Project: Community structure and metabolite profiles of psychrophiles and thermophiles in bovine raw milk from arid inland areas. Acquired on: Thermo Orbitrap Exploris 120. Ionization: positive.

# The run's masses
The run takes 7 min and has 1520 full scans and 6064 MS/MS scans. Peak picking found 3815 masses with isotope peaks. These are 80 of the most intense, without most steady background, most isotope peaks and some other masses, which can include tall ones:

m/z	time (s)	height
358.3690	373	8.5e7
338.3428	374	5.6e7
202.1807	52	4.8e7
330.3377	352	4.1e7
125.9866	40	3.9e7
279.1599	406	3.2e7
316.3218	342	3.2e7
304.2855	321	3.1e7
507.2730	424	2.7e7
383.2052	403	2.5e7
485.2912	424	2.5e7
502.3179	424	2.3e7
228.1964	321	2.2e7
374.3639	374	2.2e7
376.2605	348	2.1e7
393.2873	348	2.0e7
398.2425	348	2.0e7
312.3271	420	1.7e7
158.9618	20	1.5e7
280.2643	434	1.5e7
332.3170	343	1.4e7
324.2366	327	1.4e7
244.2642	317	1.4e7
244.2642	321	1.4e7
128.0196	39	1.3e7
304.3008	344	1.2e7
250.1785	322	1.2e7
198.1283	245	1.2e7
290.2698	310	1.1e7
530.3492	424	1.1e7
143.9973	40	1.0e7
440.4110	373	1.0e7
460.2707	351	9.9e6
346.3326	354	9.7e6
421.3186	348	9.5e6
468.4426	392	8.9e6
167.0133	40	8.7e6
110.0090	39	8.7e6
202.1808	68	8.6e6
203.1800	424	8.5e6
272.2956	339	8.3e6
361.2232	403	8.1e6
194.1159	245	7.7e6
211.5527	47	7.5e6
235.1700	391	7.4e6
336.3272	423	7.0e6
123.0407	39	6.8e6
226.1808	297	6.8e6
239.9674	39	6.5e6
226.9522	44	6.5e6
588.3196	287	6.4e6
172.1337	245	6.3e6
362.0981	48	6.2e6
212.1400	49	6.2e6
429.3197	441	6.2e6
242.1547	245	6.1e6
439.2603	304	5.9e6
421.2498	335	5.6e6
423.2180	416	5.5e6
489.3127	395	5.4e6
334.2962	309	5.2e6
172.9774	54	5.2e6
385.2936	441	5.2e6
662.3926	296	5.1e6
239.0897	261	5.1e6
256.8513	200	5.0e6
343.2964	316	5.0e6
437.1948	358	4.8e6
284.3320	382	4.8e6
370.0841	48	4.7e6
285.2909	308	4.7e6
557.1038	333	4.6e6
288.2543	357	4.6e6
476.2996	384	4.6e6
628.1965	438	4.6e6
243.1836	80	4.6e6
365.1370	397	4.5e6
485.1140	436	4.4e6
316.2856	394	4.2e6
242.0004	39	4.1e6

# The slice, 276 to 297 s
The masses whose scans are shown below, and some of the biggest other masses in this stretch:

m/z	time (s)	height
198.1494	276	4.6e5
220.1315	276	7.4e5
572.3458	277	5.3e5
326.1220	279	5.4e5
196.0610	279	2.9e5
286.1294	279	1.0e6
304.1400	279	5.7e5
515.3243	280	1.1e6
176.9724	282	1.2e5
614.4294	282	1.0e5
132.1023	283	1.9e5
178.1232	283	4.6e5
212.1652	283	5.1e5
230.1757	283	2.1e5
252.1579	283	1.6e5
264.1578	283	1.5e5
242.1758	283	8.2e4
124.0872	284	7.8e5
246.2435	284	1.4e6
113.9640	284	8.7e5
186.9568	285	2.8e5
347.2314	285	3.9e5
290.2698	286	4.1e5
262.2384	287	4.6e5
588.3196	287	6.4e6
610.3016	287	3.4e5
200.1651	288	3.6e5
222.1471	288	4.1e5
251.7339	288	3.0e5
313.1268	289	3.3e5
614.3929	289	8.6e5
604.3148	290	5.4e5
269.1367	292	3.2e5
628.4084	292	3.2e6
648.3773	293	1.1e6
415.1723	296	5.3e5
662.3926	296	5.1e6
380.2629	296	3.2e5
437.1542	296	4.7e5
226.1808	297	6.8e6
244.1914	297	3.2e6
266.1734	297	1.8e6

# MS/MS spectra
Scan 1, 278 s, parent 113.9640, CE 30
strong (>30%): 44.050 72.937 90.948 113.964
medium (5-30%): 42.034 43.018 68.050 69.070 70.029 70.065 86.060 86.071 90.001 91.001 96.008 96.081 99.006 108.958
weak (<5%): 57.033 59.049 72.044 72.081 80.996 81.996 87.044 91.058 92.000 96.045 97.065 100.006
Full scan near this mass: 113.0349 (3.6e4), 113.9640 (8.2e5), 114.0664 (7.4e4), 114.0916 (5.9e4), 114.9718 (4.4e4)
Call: Likely iron adduct ion: FeC2H4NO+. (p = 0.97)

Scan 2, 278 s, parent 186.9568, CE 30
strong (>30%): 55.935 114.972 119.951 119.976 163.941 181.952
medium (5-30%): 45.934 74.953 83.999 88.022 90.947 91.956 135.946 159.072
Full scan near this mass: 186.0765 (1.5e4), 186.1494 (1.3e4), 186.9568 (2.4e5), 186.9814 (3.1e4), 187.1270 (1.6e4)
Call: Likely inorganic or metal-containing ion. (p = 0.80)

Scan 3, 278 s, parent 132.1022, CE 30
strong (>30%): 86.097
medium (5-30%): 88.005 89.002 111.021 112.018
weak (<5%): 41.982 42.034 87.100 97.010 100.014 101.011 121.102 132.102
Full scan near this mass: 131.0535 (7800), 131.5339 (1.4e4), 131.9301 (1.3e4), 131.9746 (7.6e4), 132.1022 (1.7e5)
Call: C6H14NO2+; most likely C6H13NO2 as [M+H]+. No structure assigned. (p = 0.93). Class: Carboxylic acids and derivatives. This scan alone may not settle the call.
Structure candidates for C6H13NO2 [M+H]+, most likely first:
  Leucine, CC(C)CC(N)C(=O)O (0.12)
  Isoleucine, CCC(C)C(N)C(=O)O (0.06)
  Norleucine, CCCCC(N)C(=O)O (0.04)
  not listed (0.78)
Peak formulas, by exact mass:
  132.102 precursor
  86.097 C5H12N+
  42.034 C2H4N+

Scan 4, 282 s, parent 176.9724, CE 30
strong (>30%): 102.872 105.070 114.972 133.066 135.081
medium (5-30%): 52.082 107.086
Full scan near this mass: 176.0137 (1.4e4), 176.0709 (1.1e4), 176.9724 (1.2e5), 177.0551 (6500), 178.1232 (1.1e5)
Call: Likely inorganic or metal-containing ion. This scan alone may not settle the call. (p = 0.78)

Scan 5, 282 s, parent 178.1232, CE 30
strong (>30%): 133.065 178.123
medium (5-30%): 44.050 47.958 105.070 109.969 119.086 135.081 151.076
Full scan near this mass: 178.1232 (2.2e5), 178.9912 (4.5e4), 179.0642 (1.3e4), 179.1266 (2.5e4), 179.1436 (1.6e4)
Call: The ion is C11H16NO+. (p = 0.99).
Peak formulas, by exact mass:
  178.123 precursor
  135.081 C9H11O+
  133.065 C9H9O+
  119.086 C9H11+
  105.070 C8H9+
  44.050 C2H6N+

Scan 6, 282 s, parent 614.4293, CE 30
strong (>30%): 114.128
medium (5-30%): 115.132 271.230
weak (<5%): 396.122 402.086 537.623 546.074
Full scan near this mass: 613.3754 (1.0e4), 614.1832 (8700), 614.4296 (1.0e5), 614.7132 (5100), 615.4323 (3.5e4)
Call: Fragments with one fitting formula: 114.128 C7H16N+. Ranked ion formulas (unconfirmed): C33H60NO9+ 0.10.

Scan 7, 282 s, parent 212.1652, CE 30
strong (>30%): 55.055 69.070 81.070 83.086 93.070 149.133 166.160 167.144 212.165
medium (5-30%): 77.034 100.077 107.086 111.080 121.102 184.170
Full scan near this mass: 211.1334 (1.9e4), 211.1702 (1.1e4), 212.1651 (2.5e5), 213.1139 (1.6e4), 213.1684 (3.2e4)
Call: The ion is C12H22NO2+. (p = 1.00).
Peak formulas, by exact mass:
  212.165 precursor
  184.170 C11H22NO+
  167.144 C11H19O+
  166.160 C11H20N+
  149.133 C11H17+
  121.102 C9H13+
  111.080 C7H11O+
  107.086 C8H11+
  100.077 C5H10NO+
  93.070 C7H9+
  83.086 C6H11+
  81.070 C6H9+
  69.070 C5H9+
  55.055 C4H7+

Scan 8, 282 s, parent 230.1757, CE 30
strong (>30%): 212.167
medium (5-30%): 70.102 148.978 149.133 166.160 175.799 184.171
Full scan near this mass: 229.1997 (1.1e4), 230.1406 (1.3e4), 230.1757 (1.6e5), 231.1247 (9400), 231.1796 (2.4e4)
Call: The ion is C12H24NO3+. This scan alone may not settle the call.

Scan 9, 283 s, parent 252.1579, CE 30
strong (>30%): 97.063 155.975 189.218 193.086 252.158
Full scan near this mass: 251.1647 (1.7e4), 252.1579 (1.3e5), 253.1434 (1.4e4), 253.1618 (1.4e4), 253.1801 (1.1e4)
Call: The ion is C12H23NNaO3+. This ion alone may not settle the call. Some main peaks are unassigned, so the spectrum may be mixed.

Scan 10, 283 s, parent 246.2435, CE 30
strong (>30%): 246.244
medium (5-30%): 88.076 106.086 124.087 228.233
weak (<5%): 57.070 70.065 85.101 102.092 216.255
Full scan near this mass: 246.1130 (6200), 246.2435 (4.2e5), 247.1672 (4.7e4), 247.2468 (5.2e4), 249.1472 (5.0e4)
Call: The ion is C14H32NO2+. (p = 1.00). Class: Fatty Acyls.
Peak formulas, by exact mass:
  246.244 precursor
  228.233 C14H30NO+
  85.101 C6H13+
  57.070 C4H9+

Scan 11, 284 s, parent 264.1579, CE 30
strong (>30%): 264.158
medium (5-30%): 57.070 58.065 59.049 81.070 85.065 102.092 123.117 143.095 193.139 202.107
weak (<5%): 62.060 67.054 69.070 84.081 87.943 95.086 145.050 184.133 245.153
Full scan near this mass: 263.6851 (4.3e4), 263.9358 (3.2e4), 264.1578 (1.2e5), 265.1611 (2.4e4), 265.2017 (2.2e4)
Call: Tentative composition C13H23NNaO3+. This ion alone may not settle the call. (p = 0.87).
Peak formulas, by exact mass:
  264.158 precursor
  184.133 C10H18NO2+
  123.117 C9H15+
  102.092 C5H12NO+
  95.086 C7H11+
  85.065 C5H9O+
  84.081 C5H10N+
  81.070 C6H9+
  69.070 C5H9+
  67.054 C5H7+
  62.060 C2H8NO+
  59.049 C3H7O+
  58.065 C3H8N+
  57.070 C4H9+

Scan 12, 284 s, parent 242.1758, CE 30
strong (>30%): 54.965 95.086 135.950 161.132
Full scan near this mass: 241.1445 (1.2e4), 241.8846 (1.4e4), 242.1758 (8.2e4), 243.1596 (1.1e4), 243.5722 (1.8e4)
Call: Tentative composition C13H24NO3+. (p = 0.74).
Peak formulas, by exact mass:
  161.132 C12H17+
  95.086 C7H11+

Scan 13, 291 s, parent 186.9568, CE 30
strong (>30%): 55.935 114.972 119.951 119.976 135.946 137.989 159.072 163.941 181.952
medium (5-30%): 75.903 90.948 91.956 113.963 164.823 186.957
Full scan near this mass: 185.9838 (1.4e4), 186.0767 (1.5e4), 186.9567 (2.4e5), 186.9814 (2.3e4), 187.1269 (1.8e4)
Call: Likely inorganic or metal-containing ion. (p = 0.80)

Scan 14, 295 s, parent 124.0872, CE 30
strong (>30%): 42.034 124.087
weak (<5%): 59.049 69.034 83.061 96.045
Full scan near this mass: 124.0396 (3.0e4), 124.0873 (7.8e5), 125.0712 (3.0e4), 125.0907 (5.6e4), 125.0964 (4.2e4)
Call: C6H10N3+; most likely C6H9N3 as [M+H]+. No structure assigned. (p = 0.92).
Structure candidates for C6H9N3 [M+H]+, most likely first:
  2,4,6-trimethyl-1,3,5-triazine, Cc1nc(C)nc(C)n1 (0.26)
  3,3'-Iminobispropanenitrile, N#CCCNCCC#N (0.10)
  2,5-dimethylpyrimidin-4-amine, Cc1ncc(C)c(N)n1 (0.03)
  not listed (0.61)
Peak formulas, by exact mass:
  124.087 precursor
  83.061 C4H7N2+
  42.034 C2H4N+

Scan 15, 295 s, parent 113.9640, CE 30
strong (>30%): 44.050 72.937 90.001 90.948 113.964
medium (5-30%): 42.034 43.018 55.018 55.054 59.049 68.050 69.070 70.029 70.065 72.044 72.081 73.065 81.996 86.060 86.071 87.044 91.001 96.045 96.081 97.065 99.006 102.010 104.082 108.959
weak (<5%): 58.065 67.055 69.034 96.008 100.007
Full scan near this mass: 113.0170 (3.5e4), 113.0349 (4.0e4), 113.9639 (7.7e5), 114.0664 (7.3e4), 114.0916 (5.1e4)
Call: Likely iron adduct ion: FeC2H4NO+. (p = 0.97)

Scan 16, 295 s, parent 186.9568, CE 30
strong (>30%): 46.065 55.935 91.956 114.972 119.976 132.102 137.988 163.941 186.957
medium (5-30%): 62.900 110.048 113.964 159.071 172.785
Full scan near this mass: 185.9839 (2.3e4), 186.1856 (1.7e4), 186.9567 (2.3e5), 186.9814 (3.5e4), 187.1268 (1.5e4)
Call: Likely inorganic or metal-containing ion. (p = 0.65)

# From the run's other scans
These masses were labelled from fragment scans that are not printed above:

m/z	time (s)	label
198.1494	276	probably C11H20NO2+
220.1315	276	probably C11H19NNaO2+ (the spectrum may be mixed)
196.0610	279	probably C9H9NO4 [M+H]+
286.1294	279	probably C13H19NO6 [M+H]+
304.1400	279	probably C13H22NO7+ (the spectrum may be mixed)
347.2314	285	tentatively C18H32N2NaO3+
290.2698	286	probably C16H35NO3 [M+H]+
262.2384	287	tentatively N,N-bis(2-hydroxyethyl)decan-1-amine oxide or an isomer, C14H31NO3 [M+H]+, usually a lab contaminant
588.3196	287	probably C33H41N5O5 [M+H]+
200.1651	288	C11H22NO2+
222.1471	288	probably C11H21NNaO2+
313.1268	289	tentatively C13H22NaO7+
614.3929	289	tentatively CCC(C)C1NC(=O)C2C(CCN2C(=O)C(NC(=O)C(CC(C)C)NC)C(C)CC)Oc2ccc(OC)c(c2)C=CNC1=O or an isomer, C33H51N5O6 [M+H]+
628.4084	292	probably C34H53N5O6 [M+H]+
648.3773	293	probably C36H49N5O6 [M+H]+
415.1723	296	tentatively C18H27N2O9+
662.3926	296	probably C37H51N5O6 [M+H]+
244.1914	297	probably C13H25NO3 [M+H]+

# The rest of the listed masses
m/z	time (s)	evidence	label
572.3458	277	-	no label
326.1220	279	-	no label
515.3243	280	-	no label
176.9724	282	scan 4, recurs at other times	probably an inorganic or metal-containing ion (perhaps background, or a peak's tail)
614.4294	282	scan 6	no label
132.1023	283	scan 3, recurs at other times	probably C6H13NO2 [M+H]+ (perhaps background, or a peak's tail)
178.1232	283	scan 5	C11H16NO+
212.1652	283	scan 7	C12H22NO2+
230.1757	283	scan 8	probably C12H24NO3+
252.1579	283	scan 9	probably C12H23NNaO3+ (the spectrum may be mixed)
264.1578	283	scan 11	tentatively C13H23NNaO3+
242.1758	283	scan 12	tentatively C13H24NO3+
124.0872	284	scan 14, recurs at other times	probably C6H9N3 [M+H]+ (perhaps background, or a peak's tail)
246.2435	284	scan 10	C14H32NO2+
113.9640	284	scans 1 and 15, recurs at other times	probably an iron adduct ion (perhaps background, or a peak's tail)
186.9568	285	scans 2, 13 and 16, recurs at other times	probably an inorganic or metal-containing ion (perhaps background, or a peak's tail)
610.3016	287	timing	probably [M+Na]+ of the molecule that gives 588.3196 (C33H41N5O5)
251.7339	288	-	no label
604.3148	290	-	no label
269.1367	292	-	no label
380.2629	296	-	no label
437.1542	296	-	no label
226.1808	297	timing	probably [M+H-H2O]+ of the molecule that gives 244.1914 (C13H25NO3)
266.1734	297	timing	probably [M+Na]+ of the molecule that gives 244.1914 (C13H25NO3)

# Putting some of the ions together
- At 287 s, 2 masses probably come from one molecule, C33H41N5O5: 588.3196 [M+H]+ and 610.3016 [M+Na]+.
- At 297 s, 3 masses probably come from one molecule, C13H25NO3: 244.1914 [M+H]+, 266.1734 [M+Na]+ and 226.1808 [M+H-H2O]+.